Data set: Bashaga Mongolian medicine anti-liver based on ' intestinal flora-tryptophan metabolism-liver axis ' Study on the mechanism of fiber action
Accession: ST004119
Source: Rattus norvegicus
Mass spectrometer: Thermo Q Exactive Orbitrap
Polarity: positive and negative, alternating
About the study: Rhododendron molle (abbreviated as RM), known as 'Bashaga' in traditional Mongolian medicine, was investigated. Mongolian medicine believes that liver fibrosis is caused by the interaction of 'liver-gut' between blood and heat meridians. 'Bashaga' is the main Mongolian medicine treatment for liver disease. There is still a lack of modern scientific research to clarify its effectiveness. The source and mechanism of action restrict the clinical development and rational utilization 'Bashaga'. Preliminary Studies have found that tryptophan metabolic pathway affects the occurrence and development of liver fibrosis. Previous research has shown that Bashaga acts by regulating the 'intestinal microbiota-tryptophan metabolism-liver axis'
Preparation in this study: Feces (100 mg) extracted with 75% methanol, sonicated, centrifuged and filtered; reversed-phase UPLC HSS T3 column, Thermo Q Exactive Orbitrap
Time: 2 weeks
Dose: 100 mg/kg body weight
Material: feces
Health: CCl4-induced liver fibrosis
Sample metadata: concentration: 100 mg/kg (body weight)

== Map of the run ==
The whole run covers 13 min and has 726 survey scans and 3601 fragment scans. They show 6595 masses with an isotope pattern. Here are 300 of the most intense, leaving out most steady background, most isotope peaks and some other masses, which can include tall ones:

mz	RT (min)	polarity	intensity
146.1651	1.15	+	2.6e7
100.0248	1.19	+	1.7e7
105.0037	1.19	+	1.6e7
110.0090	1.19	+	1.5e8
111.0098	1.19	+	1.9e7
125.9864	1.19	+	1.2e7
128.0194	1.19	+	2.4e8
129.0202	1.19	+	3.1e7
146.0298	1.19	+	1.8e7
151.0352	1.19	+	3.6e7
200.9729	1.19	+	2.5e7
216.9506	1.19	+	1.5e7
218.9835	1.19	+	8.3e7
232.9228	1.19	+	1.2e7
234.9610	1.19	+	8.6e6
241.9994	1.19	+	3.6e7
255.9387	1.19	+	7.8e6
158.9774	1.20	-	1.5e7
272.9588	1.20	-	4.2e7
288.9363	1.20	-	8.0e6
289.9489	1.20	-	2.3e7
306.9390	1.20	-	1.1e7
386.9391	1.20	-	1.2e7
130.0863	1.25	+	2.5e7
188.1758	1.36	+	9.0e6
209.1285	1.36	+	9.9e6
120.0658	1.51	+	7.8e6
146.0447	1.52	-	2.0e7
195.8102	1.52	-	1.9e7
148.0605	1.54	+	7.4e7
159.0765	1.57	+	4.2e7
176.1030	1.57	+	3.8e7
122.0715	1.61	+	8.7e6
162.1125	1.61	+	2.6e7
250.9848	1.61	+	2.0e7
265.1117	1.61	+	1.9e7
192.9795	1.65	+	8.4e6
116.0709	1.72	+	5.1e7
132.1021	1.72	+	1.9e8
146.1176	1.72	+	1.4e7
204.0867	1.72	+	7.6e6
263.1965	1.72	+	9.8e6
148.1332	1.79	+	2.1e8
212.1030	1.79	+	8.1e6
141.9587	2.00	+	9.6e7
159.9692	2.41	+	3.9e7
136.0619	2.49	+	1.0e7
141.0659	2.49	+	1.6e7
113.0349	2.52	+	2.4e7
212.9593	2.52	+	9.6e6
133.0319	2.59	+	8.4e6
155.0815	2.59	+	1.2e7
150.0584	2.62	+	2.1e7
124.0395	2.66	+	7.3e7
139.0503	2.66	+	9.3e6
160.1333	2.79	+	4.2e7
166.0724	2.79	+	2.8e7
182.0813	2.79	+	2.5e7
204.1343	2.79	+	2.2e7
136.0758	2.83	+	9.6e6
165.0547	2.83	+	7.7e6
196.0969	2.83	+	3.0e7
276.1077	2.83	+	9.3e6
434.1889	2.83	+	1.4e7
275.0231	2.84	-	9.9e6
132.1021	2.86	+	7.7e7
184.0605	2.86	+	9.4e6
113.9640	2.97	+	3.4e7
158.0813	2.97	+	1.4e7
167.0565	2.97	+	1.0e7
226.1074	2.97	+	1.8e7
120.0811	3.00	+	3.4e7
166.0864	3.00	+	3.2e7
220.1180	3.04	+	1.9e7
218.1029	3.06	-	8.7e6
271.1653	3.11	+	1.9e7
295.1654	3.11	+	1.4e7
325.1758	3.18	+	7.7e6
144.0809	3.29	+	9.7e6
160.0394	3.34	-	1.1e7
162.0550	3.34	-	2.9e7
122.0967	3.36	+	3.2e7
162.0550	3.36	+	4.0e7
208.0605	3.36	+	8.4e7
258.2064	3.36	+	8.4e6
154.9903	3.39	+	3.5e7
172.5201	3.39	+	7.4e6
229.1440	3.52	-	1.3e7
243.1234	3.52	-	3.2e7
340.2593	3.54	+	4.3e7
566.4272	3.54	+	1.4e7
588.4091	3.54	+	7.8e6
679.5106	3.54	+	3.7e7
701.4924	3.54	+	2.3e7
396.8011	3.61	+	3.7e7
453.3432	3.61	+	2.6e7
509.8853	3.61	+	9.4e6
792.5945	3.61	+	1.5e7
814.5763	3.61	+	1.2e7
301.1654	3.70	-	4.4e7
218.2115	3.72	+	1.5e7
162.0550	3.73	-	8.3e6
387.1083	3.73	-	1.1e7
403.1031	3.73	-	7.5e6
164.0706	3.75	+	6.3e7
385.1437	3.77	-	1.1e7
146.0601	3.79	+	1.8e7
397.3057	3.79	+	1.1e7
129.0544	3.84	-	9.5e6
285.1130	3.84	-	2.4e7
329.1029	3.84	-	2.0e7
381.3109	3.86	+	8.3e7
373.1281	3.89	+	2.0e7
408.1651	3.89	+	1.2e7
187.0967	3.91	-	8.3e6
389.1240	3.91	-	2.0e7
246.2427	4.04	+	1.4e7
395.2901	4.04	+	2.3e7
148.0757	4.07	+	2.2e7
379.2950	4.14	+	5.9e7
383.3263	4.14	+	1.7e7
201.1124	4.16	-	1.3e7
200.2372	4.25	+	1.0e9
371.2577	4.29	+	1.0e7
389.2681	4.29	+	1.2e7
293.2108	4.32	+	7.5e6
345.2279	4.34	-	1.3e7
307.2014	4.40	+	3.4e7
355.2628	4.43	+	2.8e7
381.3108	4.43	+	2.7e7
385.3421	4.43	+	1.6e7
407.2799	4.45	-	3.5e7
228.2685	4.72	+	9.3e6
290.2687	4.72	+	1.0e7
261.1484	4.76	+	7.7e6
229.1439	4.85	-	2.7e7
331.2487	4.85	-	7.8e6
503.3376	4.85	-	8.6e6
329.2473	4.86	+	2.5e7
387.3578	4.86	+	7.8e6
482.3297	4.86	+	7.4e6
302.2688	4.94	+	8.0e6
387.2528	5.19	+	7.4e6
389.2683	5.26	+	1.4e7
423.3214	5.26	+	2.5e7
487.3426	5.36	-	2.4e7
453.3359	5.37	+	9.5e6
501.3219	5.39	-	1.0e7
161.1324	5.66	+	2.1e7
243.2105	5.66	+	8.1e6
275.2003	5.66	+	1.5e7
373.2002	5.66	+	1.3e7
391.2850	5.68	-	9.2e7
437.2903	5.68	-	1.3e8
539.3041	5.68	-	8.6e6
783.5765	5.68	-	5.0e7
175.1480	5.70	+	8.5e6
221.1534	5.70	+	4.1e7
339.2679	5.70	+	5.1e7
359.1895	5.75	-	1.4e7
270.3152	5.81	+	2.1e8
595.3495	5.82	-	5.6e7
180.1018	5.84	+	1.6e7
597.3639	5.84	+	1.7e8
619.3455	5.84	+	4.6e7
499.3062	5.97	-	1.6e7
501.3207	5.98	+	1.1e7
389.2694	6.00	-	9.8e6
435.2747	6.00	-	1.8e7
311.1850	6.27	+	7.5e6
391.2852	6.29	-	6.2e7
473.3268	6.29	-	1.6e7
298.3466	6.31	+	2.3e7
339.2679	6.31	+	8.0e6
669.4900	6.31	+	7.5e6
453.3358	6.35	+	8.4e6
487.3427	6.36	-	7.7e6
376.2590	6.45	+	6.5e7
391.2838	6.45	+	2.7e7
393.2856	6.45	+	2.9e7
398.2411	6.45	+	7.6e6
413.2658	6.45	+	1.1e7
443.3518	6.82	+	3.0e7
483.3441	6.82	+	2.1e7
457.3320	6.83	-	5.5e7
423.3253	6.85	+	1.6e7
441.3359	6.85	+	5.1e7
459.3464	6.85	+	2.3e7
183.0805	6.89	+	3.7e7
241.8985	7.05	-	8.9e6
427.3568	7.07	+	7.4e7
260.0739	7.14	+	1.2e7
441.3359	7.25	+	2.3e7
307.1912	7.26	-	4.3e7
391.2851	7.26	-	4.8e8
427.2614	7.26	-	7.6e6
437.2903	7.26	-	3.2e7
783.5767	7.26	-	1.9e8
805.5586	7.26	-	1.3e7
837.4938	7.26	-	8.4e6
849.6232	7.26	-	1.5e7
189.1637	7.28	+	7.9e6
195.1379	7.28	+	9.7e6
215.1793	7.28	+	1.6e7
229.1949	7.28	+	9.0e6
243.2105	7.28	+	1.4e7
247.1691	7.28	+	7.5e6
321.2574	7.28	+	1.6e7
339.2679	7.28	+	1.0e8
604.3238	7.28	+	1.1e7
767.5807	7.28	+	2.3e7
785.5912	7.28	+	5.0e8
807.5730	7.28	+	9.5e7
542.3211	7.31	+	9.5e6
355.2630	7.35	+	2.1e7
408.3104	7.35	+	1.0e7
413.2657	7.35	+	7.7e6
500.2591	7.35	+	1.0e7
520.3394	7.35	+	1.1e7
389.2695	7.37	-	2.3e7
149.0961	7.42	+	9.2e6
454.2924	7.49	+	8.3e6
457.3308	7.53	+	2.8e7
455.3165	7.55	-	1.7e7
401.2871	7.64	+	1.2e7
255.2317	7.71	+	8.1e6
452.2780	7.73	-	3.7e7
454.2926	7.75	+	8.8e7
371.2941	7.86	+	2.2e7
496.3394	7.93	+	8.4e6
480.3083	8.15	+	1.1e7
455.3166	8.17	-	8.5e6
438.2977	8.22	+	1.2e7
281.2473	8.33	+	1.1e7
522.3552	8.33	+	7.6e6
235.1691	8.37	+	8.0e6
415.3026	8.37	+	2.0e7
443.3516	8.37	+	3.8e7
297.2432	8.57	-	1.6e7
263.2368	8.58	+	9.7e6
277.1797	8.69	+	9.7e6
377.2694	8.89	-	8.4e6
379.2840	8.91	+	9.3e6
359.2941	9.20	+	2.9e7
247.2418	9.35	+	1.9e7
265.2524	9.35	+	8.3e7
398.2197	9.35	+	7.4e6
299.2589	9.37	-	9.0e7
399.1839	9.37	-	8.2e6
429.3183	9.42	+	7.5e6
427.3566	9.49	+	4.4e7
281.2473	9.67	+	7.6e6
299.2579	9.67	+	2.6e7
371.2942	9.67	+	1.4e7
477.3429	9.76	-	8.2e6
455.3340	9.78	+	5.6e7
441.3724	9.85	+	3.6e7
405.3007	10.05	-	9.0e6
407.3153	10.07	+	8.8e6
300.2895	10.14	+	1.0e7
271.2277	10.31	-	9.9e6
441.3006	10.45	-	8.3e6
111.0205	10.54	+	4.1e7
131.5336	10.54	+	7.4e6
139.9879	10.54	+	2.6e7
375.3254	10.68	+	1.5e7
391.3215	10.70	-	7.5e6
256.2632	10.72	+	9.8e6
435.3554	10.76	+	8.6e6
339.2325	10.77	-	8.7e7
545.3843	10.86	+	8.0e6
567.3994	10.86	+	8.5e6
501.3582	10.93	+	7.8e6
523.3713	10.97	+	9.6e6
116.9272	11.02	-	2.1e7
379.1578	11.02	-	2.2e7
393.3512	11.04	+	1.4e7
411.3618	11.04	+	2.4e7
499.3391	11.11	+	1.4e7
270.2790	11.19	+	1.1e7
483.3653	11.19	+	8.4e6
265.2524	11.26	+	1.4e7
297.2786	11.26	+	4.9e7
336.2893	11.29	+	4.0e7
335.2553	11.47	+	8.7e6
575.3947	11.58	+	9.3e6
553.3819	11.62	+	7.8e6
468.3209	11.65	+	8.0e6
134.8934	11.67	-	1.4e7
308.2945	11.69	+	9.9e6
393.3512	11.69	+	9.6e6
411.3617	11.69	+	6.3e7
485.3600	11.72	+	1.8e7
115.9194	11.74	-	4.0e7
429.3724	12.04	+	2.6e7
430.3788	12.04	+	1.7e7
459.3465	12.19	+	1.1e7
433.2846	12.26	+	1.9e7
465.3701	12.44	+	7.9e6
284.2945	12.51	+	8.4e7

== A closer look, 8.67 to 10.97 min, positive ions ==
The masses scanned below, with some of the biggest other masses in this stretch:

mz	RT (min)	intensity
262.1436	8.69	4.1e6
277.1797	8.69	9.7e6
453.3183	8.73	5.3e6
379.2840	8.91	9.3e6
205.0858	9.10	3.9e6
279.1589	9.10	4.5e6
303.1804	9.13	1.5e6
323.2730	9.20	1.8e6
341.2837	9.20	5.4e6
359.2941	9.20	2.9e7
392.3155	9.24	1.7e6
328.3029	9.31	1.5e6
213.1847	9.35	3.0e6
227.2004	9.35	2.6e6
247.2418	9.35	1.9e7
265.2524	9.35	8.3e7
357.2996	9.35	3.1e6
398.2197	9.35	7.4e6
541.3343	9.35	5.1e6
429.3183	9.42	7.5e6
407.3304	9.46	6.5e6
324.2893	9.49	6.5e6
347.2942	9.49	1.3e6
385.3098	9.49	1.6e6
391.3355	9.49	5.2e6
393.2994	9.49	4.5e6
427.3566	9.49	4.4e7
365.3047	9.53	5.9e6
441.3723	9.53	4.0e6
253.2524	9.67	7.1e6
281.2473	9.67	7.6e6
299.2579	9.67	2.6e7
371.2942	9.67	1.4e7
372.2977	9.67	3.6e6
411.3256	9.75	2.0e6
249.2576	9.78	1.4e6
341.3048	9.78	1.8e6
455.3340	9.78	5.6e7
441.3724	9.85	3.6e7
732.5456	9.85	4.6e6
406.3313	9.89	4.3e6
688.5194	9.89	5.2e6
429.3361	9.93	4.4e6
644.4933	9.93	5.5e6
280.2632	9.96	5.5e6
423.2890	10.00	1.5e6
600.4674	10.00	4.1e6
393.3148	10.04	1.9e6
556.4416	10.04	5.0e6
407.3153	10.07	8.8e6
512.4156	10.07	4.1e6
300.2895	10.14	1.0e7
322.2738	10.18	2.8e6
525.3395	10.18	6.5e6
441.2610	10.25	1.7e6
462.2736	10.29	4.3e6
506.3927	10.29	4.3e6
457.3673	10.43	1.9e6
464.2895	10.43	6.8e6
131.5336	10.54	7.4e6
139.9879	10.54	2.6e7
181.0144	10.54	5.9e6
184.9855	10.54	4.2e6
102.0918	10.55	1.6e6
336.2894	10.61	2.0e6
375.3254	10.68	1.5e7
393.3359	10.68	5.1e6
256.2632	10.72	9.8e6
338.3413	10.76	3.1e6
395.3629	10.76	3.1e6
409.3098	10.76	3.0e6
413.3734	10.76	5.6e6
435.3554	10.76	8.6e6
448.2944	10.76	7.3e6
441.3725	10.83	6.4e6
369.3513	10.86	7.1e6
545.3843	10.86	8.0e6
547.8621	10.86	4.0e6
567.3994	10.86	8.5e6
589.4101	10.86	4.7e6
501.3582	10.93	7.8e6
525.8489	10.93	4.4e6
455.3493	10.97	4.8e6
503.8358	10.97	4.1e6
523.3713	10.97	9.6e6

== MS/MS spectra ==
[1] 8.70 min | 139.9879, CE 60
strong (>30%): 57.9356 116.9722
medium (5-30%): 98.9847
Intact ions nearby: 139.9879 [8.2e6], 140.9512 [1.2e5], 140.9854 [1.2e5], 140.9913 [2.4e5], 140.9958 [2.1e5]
Likely inorganic or metal-containing ion. Confidence 0.80.

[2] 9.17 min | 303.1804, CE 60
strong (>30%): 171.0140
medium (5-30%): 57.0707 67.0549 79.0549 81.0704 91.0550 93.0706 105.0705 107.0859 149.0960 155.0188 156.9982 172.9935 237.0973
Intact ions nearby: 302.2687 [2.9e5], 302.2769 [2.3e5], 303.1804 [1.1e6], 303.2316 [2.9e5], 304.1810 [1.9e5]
Low-mass fragments fit 107.0859 C8H11+, 93.0706 C7H9+, 91.0550 C7H7+, 81.0704 C6H9+, 79.0549 C6H7+, 67.0549 C5H7+. No formula scored well. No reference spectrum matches.

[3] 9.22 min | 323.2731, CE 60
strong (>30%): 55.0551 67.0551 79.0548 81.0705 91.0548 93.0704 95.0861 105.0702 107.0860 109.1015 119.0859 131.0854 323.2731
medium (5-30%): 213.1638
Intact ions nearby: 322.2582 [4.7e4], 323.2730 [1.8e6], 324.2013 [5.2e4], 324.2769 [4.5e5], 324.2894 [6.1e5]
The ion is C24H35+. Another ion of the same compound would help confirm this. Confidence 0.97.
Peak assignments: 55.0551 C4H7+; 67.0551 C5H7+; 79.0548 C6H7+; 81.0705 C6H9+; 91.0548 C7H7+; 93.0704 C7H9+; 95.0861 C7H11+; 105.0702 C8H9+; 107.0860 C8H11+; 109.1015 C8H13+; 119.0859 C9H11+; 131.0854 C10H11+; 213.1638 C16H21+; 323.2731 C24H35+ (precursor)

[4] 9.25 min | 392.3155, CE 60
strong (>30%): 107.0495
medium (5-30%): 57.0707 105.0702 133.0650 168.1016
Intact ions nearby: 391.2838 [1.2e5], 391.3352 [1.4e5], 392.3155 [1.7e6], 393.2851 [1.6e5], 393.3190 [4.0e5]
Likely formula C24H41NO3 ([M+H]+, ion C24H42NO3+). Confidence 0.97.
Peak assignments: 57.0707 C4H9+; 105.0702 C8H9+; 107.0495 C7H7O+; 133.0650 C9H9O+; 168.1016 C9H14NO2+
Structure candidates for C24H41NO3 [M+H]+, most likely first: CCCCCCCCCCCCCCC(=O)NC(CO)Cc1ccc(O)cc1 (in silico), p=16%; none of these, p=84%

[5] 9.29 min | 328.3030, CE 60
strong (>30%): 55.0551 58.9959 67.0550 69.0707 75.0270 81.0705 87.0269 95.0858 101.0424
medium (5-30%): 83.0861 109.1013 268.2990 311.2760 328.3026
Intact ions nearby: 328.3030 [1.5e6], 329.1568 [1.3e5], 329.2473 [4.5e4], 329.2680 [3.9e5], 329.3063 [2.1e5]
The ion is C20H42NS+. Confidence 0.96.
Peak assignments: 55.0551 C4H7+; 58.9959 C2H3S+; 67.0550 C5H7+; 69.0707 C5H9+; 75.0270 C3H7S+; 81.0705 C6H9+; 83.0861 C6H11+; 87.0269 C4H7S+; 95.0858 C7H11+; 101.0424 C5H9S+; 109.1013 C8H13+; 328.3026 C20H42NS+ (precursor)

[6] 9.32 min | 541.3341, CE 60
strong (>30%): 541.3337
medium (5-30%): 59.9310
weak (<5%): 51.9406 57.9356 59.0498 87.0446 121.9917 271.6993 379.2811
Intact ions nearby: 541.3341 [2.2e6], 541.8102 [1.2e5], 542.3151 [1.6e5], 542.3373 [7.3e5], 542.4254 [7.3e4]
Low-mass fragments fit 87.0446 C4H7O2+, 59.0498 C3H7O+. No formula scored well. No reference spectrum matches.

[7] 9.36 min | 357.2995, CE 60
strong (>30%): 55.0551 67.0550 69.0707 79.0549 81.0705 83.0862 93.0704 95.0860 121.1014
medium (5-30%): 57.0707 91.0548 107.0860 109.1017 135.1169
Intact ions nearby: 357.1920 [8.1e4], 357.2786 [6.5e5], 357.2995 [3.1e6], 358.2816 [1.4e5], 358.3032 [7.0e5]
[M+H]+ of MG 18:1, C21H40O4. Confidence 0.95.
Peak assignments: 55.0551 C4H7+; 57.0707 C4H9+; 67.0550 C5H7+; 69.0707 C5H9+; 79.0549 C6H7+; 81.0705 C6H9+; 83.0862 C6H11+; 91.0548 C7H7+; 93.0704 C7H9+; 95.0860 C7H11+; 107.0860 C8H11+; 109.1017 C8H13+; 121.1014 C9H13+; 135.1169 C10H15+

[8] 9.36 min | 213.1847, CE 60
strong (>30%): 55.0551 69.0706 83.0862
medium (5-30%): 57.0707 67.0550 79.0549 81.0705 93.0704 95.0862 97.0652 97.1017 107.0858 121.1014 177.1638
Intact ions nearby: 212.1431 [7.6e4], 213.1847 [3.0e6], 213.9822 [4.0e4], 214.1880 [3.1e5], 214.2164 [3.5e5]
The ion is C13H25O2+. Confidence 0.99.
Peak assignments: 55.0551 C4H7+; 57.0707 C4H9+; 67.0550 C5H7+; 69.0706 C5H9+; 79.0549 C6H7+; 81.0705 C6H9+; 83.0862 C6H11+; 93.0704 C7H9+; 95.0862 C7H11+; 97.0652 C6H9O+; 97.1017 C7H13+; 107.0858 C8H11+; 177.1638 C13H21+ (loss of 2 H2O)

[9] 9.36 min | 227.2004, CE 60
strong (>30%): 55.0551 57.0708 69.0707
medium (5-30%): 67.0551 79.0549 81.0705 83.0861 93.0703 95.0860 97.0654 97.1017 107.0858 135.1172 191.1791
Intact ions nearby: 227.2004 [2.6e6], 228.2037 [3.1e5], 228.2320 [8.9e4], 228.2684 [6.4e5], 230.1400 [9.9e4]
The ion is C14H27O2+. Confidence 1.00. Likely class: Fatty Acyls.
Peak assignments: 55.0551 C4H7+; 57.0708 C4H9+; 67.0551 C5H7+; 69.0707 C5H9+; 79.0549 C6H7+; 81.0705 C6H9+; 83.0861 C6H11+; 93.0703 C7H9+; 95.0860 C7H11+; 97.0654 C6H9O+; 97.1017 C7H13+; 107.0858 C8H11+

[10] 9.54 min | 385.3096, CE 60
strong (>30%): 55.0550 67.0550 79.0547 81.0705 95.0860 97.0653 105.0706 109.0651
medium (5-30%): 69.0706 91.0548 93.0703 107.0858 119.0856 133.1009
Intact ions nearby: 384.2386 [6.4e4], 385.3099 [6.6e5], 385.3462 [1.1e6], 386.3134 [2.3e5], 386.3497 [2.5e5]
Likely formula C26H40O2 ([M+H]+, ion C26H41O2+). Confidence 0.93.
Peak assignments: 55.0550 C4H7+; 67.0550 C5H7+; 69.0706 C5H9+; 79.0547 C6H7+; 81.0705 C6H9+; 91.0548 C7H7+; 93.0703 C7H9+; 95.0860 C7H11+; 97.0653 C6H9O+; 105.0706 C8H9+; 107.0858 C8H11+; 109.0651 C7H9O+; 119.0856 C9H11+; 133.1009 C10H13+
Structure candidates for C26H40O2 [M+H]+, most likely first: CC(C=CC(C)(C)O)C1CCC2C3CCC4=CC(=O)CCC4(C)C3CCC12C, p=10%; none of these, p=90%

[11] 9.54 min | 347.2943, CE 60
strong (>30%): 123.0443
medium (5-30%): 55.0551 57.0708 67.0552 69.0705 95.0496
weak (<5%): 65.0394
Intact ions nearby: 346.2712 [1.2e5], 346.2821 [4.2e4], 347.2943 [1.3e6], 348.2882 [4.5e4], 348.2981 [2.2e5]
The ion is C23H39O2+. Confidence 0.99.
Peak assignments: 55.0551 C4H7+; 57.0708 C4H9+; 65.0394 C5H5+; 67.0552 C5H7+; 69.0705 C5H9+; 95.0496 C6H7O+; 123.0443 C7H7O2+
Structure candidates for C23H38O2 [M+H]+, most likely first: 2-heptadecylcyclohexa-2,5-diene-1,4-dione, CCCCCCCCCCCCCCCCCC1=CC(=O)C=CC1=O, p=28%; 4-[(Z)-heptadec-10-enyl]benzene-1,2-diol, CCCCCCC=CCCCCCCCCCc1ccc(O)c(O)c1, p=9%; heptadecenylresorcinol, CCCCCCCCCCCCCCCC=Cc1c(O)cccc1O, p=3%; none of these, p=60%

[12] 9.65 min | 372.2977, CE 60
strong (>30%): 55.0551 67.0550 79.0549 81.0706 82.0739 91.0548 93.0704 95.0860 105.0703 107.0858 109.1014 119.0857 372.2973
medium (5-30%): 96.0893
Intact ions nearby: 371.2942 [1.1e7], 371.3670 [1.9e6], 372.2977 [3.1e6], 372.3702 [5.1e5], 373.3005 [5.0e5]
The ion is C25H39O2+. The selected precursor is its M+1 isotope peak. Confidence 0.98.

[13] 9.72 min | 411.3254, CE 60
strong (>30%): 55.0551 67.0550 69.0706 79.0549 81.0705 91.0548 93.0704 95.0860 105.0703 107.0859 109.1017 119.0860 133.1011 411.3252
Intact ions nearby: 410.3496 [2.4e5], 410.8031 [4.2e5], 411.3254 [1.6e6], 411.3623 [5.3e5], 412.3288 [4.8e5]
The ion is C28H43O2+. Confidence 0.99.
Peak assignments: 55.0551 C4H7+; 67.0550 C5H7+; 69.0706 C5H9+; 79.0549 C6H7+; 81.0705 C6H9+; 91.0548 C7H7+; 93.0704 C7H9+; 95.0860 C7H11+; 105.0703 C8H9+; 107.0859 C8H11+; 109.1017 C8H13+; 119.0860 C9H11+; 133.1011 C10H13+; 411.3252 C28H43O2+ (precursor)

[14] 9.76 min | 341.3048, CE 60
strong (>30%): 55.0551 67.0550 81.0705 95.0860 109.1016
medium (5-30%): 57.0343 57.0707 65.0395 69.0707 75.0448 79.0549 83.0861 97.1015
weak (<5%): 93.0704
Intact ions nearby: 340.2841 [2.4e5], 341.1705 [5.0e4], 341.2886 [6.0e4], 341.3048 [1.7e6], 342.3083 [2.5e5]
The ion is C21H41O3+. Confidence 1.00.
Peak assignments: 55.0551 C4H7+; 57.0343 C3H5O+; 57.0707 C4H9+; 65.0395 C5H5+; 67.0550 C5H7+; 69.0707 C5H9+; 75.0448 C3H7O2+; 79.0549 C6H7+; 81.0705 C6H9+; 83.0861 C6H11+; 93.0704 C7H9+; 95.0860 C7H11+; 97.1015 C7H13+; 109.1016 C8H13+

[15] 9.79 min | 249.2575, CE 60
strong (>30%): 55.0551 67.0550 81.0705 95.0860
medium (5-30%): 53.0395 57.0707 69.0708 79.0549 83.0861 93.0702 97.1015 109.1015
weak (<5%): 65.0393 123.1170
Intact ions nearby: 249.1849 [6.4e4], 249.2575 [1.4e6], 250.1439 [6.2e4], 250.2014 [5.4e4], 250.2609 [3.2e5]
The ion is C18H33+. Confidence 1.00.
Peak assignments: 53.0395 C4H5+; 55.0551 C4H7+; 57.0707 C4H9+; 65.0393 C5H5+; 67.0550 C5H7+; 69.0708 C5H9+; 79.0549 C6H7+; 81.0705 C6H9+; 83.0861 C6H11+; 93.0702 C7H9+; 95.0860 C7H11+; 97.1015 C7H13+; 109.1015 C8H13+; 123.1170 C9H15+

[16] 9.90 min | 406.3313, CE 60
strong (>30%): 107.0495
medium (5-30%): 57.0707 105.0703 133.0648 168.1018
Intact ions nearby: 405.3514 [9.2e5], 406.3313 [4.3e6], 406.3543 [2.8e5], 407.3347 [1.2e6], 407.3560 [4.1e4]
Likely formula C25H43NO3 ([M+H]+, ion C25H44NO3+). Confidence 0.97.
Peak assignments: 57.0707 C4H9+; 105.0703 C8H9+; 107.0495 C7H7O+; 133.0648 C9H9O+; 168.1018 C9H14NO2+
Structure candidates for C25H43NO3 [M+H]+, most likely first: CCCCCCCCCCCCCCCC(=O)NC(CO)Cc1ccc(O)cc1 (in silico), p=17%; none of these, p=83%

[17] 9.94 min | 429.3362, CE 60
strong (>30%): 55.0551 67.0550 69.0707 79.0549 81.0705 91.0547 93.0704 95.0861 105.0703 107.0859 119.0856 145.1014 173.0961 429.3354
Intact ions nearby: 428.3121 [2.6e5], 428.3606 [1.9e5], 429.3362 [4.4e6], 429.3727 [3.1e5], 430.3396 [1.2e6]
[M+H]+ of C28H44O3. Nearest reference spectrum Ergosterol peroxide, CC(C)C(C)C=CC(C)C1CCC2C1(C)CCC1C23C=CC2(CC(O)CCC12C)OO3; the fit is partial, so an isomer is as likely.
Peak assignments: 55.0551 C4H7+; 67.0550 C5H7+; 69.0707 C5H9+; 79.0549 C6H7+; 81.0705 C6H9+; 91.0547 C7H7+; 93.0704 C7H9+; 95.0861 C7H11+; 105.0703 C8H9+; 107.0859 C8H11+; 119.0856 C9H11+; 145.1014 C11H13+; 173.0961 C12H13O+; 429.3354 C28H45O3+ (precursor)

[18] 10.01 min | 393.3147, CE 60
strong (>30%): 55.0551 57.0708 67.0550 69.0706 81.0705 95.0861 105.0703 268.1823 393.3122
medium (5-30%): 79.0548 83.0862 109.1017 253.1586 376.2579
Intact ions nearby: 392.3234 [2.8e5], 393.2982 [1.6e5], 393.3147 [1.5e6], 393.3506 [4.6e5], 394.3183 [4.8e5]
Low-mass fragments fit 109.1017 C8H13+, 105.0703 C8H9+, 95.0861 C7H11+, 83.0862 C6H11+, 81.0705 C6H9+, 79.0548 C6H7+, 69.0706 C5H9+, 67.0550 C5H7+. No formula scored well. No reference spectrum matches.

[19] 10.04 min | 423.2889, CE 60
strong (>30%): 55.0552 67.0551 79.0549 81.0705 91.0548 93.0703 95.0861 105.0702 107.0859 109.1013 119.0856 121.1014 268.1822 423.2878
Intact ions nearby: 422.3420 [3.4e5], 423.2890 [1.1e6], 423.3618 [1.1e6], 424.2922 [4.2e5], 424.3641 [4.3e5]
The ion is C28H39O3+. Confidence 0.96.
Peak assignments: 55.0552 C4H7+; 67.0551 C5H7+; 79.0549 C6H7+; 81.0705 C6H9+; 91.0548 C7H7+; 93.0703 C7H9+; 95.0861 C7H11+; 105.0702 C8H9+; 107.0859 C8H11+; 109.1013 C8H13+; 119.0856 C9H11+; 121.1014 C9H13+; 423.2878 C28H39O3+ (precursor)

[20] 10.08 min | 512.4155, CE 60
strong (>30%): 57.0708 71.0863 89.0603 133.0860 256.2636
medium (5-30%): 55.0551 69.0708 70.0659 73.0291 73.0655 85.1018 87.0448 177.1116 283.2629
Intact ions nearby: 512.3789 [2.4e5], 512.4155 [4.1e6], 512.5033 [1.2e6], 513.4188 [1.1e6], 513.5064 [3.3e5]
The ion is C26H58NO8+. Confidence 1.00.
Peak assignments: 55.0551 C4H7+; 57.0708 C4H9+; 69.0708 C5H9+; 71.0863 C5H11+; 73.0291 C3H5O2+; 73.0655 C4H9O+; 85.1018 C6H13+; 87.0448 C4H7O2+; 89.0603 C4H9O2+; 133.0860 C6H13O3+; 256.2636 C16H34NO+

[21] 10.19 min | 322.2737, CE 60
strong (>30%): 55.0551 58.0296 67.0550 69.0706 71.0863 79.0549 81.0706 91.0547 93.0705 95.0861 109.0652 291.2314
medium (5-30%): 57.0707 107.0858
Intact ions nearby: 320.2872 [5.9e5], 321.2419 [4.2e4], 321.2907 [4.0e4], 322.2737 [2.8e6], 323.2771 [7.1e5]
Likely formula C20H35NO2 ([M+H]+, ion C20H36NO2+). Confidence 0.91.
Peak assignments: 55.0551 C4H7+; 57.0707 C4H9+; 58.0296 C2H4NO+; 67.0550 C5H7+; 69.0706 C5H9+; 71.0863 C5H11+; 79.0549 C6H7+; 81.0706 C6H9+; 91.0547 C7H7+; 93.0705 C7H9+; 95.0861 C7H11+; 107.0858 C8H11+; 109.0652 C7H9O+
Structure candidates for C20H35NO2 [M+H]+, most likely first: CCCCCc1cc(C)c(CCCCCCCCC(=O)NC)o1 (in silico), p=11%; none of these, p=89%

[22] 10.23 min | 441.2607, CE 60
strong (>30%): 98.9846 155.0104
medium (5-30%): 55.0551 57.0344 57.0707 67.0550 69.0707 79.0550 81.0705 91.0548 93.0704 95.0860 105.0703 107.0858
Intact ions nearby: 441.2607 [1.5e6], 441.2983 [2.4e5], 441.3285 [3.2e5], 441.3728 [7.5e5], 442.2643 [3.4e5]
Likely the lipid LPG O-14:1 (C20H41O8P, [M+H]+). Confidence 0.74.
Peak assignments: 55.0551 C4H7+; 57.0344 C3H5O+; 57.0707 C4H9+; 67.0550 C5H7+; 69.0707 C5H9+; 79.0550 C6H7+; 81.0705 C6H9+; 91.0548 C7H7+; 93.0704 C7H9+; 95.0860 C7H11+; 98.9846 H4O4P+; 105.0703 C8H9+; 107.0858 C8H11+; 155.0104 C3H8O5P+

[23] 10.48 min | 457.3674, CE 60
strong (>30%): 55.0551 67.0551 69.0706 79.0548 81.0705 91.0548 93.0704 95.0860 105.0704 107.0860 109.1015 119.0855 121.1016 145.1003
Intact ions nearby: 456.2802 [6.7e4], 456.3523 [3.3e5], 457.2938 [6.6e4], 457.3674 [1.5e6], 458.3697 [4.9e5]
Likely formula C30H48O3 ([M+H]+, ion C30H49O3+). Confidence 0.94. Likely class: Prenol lipids.
Peak assignments: 55.0551 C4H7+; 67.0551 C5H7+; 69.0706 C5H9+; 79.0548 C6H7+; 81.0705 C6H9+; 91.0548 C7H7+; 93.0704 C7H9+; 95.0860 C7H11+; 105.0704 C8H9+; 107.0860 C8H11+; 109.1015 C8H13+; 119.0855 C9H11+; 121.1016 C9H13+

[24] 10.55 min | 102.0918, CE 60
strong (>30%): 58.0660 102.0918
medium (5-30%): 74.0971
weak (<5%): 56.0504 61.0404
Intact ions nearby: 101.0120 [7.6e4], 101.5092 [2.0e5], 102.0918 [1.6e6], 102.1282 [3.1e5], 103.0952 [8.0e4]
The ion is C5H12NO+. Confidence 1.00.
Peak assignments: 56.0504 C3H6N+ (loss of C2H6O); 58.0660 C3H8N+ (loss of C2H4O); 74.0971 C4H12N+ (loss of CO); 102.0918 C5H12NO+ (precursor)

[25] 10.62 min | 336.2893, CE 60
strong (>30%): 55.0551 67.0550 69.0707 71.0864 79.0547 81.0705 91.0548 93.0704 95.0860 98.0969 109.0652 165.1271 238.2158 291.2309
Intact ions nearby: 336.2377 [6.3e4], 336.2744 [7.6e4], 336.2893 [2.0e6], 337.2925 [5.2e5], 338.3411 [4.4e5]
The ion is C21H38NO2+. Confidence 0.96.
Peak assignments: 55.0551 C4H7+; 67.0550 C5H7+; 69.0707 C5H9+; 71.0864 C5H11+; 79.0547 C6H7+; 81.0705 C6H9+; 91.0548 C7H7+; 93.0704 C7H9+; 95.0860 C7H11+; 98.0969 C6H12N+; 109.0652 C7H9O+; 165.1271 C11H17O+

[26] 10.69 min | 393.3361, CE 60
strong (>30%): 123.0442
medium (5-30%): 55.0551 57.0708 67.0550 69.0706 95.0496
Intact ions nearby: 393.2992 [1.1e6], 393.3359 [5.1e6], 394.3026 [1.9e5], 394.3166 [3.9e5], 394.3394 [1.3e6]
Likely formula C25H44O3 ([M+H]+, ion C25H45O3+). Confidence 0.98.
Peak assignments: 55.0551 C4H7+; 57.0708 C4H9+; 67.0550 C5H7+; 69.0706 C5H9+; 95.0496 C6H7O+; 123.0442 C7H7O2+
Structure candidates for C25H44O3 [M+H]+, most likely first: 5-(2-hydroxynonadecyl)benzene-1,3-diol, CCCCCCCCCCCCCCCCCC(O)Cc1cc(O)cc(O)c1 (in silico), p=10%; none of these, p=90%

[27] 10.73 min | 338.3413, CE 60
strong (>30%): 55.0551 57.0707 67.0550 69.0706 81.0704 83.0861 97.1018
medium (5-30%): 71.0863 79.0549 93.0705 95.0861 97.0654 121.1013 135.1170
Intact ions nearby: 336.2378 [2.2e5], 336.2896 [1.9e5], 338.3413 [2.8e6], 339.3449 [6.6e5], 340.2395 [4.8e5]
The ion is C22H44NO+. Confidence 1.00.
Peak assignments: 55.0551 C4H7+; 57.0707 C4H9+; 67.0550 C5H7+; 69.0706 C5H9+; 71.0863 C5H11+; 79.0549 C6H7+; 81.0704 C6H9+; 83.0861 C6H11+; 93.0705 C7H9+; 95.0861 C7H11+; 97.0654 C6H9O+; 97.1018 C7H13+; 121.1013 C9H13+; 135.1170 C10H15+

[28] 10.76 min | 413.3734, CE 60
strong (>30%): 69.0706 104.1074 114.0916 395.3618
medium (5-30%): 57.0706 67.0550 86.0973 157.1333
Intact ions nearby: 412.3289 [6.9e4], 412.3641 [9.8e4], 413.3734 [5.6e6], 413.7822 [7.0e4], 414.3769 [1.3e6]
Ion formula probably C24H49N2O3+. Another ion of the same compound would help confirm this. Confidence 0.86.
Peak assignments: 57.0706 C4H9+; 67.0550 C5H7+; 69.0706 C5H9+; 86.0973 C5H12N+; 104.1074 C5H14NO+; 114.0916 C6H12NO+; 157.1333 C8H17N2O+

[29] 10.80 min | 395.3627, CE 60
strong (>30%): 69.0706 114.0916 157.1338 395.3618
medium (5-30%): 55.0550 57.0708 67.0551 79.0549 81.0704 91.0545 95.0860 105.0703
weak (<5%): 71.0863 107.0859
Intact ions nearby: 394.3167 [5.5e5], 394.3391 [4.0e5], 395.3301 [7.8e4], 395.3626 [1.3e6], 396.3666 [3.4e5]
Appears at about the same time as scan 28, and together they fit one molecule, C24H48N2O3, as [M+H]+ there and [M+H-H2O]+ here. The ion is then C24H47N2O2+.
Peak assignments: 55.0550 C4H7+; 57.0708 C4H9+; 67.0551 C5H7+; 69.0706 C5H9+; 71.0863 C5H11+; 79.0549 C6H7+; 81.0704 C6H9+; 91.0545 C7H7+; 95.0860 C7H11+; 105.0703 C8H9+; 107.0859 C8H11+; 114.0916 C6H12NO+; 157.1338 C8H17N2O+; 395.3618 C24H47N2O2+ (precursor)

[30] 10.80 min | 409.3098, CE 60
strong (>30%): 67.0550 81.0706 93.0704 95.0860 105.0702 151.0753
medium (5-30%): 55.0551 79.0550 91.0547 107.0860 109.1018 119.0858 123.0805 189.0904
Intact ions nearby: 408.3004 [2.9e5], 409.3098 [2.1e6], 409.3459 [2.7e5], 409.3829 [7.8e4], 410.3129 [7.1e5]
The ion is C28H41O2+. Confidence 0.99. Likely class: Prenol lipids.
Peak assignments: 55.0551 C4H7+; 67.0550 C5H7+; 79.0550 C6H7+; 81.0706 C6H9+; 91.0547 C7H7+; 93.0704 C7H9+; 95.0860 C7H11+; 105.0702 C8H9+; 107.0860 C8H11+; 109.1018 C8H13+; 119.0858 C9H11+; 123.0805 C8H11O+; 151.0753 C9H11O2+

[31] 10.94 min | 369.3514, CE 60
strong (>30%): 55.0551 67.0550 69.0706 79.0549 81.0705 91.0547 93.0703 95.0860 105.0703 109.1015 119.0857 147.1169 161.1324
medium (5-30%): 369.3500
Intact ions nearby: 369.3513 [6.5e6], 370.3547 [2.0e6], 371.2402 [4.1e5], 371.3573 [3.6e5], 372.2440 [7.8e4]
The ion is C27H45+. Confidence 1.00.
Peak assignments: 55.0551 C4H7+; 67.0550 C5H7+; 69.0706 C5H9+; 79.0549 C6H7+; 81.0705 C6H9+; 91.0547 C7H7+; 93.0703 C7H9+; 95.0860 C7H11+; 105.0703 C8H9+; 109.1015 C8H13+; 119.0857 C9H11+; 147.1169 C11H15+; 161.1324 C12H17+; 369.3500 C27H45+ (precursor)

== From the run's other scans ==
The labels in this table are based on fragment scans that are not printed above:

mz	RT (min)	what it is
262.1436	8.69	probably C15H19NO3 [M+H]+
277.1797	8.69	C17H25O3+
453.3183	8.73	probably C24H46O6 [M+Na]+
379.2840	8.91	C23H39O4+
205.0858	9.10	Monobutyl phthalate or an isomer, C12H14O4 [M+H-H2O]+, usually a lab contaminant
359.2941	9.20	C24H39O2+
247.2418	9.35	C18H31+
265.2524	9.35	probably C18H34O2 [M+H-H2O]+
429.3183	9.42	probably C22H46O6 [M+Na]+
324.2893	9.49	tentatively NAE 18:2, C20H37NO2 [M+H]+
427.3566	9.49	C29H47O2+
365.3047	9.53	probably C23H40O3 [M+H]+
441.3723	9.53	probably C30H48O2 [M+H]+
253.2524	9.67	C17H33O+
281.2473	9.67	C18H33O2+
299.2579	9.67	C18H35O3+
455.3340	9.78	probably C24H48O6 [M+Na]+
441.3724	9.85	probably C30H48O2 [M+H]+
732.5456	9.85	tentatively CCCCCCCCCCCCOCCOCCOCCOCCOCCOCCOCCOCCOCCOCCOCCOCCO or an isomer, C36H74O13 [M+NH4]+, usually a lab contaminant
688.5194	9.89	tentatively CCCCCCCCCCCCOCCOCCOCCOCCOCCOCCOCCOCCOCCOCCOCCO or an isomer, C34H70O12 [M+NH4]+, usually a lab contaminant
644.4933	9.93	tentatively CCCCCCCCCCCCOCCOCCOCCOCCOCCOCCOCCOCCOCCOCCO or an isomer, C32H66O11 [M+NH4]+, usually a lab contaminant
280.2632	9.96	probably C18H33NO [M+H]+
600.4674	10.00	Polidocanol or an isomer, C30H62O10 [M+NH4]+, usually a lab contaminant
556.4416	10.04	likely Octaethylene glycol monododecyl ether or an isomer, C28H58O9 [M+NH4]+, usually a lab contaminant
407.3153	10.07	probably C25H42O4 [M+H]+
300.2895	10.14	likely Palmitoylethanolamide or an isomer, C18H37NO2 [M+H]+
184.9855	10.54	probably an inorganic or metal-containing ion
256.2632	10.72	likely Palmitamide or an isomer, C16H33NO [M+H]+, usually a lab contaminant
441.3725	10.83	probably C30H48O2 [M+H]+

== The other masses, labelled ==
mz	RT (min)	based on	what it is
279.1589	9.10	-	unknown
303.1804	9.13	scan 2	unknown
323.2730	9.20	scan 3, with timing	probably [M+H-2H2O]+ of the molecule that gives 359.2941 (C24H38O2)
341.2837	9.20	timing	probably [M+H-H2O]+ of the molecule that gives 359.2941 (C24H38O2)
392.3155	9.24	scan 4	probably C24H41NO3 [M+H]+
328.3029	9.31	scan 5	C20H42NS+
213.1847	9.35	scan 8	C13H25O2+
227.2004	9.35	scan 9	C14H27O2+
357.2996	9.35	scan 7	MG 18:1, C21H40O4 [M+H]+
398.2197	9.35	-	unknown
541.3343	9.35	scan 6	unknown
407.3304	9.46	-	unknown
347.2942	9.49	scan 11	C23H39O2+
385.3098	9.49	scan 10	probably C26H40O2 [M+H]+
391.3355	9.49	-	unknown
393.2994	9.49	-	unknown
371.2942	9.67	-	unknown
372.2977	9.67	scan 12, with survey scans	probably an isotope peak of 371.2942
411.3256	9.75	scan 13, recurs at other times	C28H43O2+ (perhaps background, or a peak's tail)
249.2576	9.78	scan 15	C18H33+
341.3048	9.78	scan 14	C21H41O3+
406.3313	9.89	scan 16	probably C25H43NO3 [M+H]+
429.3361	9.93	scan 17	tentatively Ergosterol peroxide or an isomer, C28H44O3 [M+H]+
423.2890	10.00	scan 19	C28H39O3+
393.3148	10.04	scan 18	unknown
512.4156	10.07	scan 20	C26H58NO8+, in a PEG-type series, so probably a contaminant
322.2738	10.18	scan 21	probably C20H35NO2 [M+H]+
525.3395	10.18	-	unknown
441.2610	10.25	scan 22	likely LPG O-14:1, C20H41O8P [M+H]+
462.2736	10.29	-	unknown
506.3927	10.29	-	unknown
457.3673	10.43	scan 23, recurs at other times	probably C30H48O3 [M+H]+ (perhaps background, or a peak's tail)
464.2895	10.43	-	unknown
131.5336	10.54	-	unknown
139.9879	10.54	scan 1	probably an inorganic or metal-containing ion
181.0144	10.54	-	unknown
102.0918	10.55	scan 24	C5H12NO+
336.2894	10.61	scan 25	C21H38NO2+
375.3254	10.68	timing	probably [M+H-H2O]+ of the molecule that gives 393.3359 (C25H44O3)
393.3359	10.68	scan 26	probably C25H44O3 [M+H]+
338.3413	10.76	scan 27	C22H44NO+
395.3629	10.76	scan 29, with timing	probably [M+H-H2O]+ of the molecule that gives 413.3734 (tentatively C24H48N2O3)
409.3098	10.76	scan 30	C28H41O2+
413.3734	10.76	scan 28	tentatively C24H49N2O3+, which with 435.3554 and 395.3629 fits [M+H]+ of C24H48N2O3
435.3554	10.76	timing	probably [M+Na]+ of the molecule that gives 413.3734 (tentatively C24H48N2O3)
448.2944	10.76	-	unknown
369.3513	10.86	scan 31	C27H45+
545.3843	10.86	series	likely an ethoxylated polymer, one of a series with steps of C2H4O
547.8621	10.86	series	likely an ethoxylated polymer, one of a series with steps of C2H4O
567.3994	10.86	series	likely an ethoxylated polymer, one of a series with steps of C2H4O
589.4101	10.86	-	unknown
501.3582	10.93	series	likely an ethoxylated polymer, one of a series with steps of C2H4O
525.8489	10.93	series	likely an ethoxylated polymer, one of a series with steps of C2H4O
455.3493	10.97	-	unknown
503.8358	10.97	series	likely an ethoxylated polymer, one of a series with steps of C2H4O
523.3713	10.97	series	likely an ethoxylated polymer, one of a series with steps of C2H4O

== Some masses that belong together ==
- At 9.20 min, 3 masses probably come from one molecule, C24H38O2: 359.2941 [M+H]+, 341.2837 [M+H-H2O]+ and 323.2730 [M+H-2H2O]+.
- At 10.68 min, 2 masses probably come from one molecule, C25H44O3: 393.3359 [M+H]+ and 375.3254 [M+H-H2O]+.
- At 10.76 min, 3 masses probably come from one molecule, C24H48N2O3: 413.3734 [M+H]+, 435.3554 [M+Na]+ and 395.3629 [M+H-H2O]+.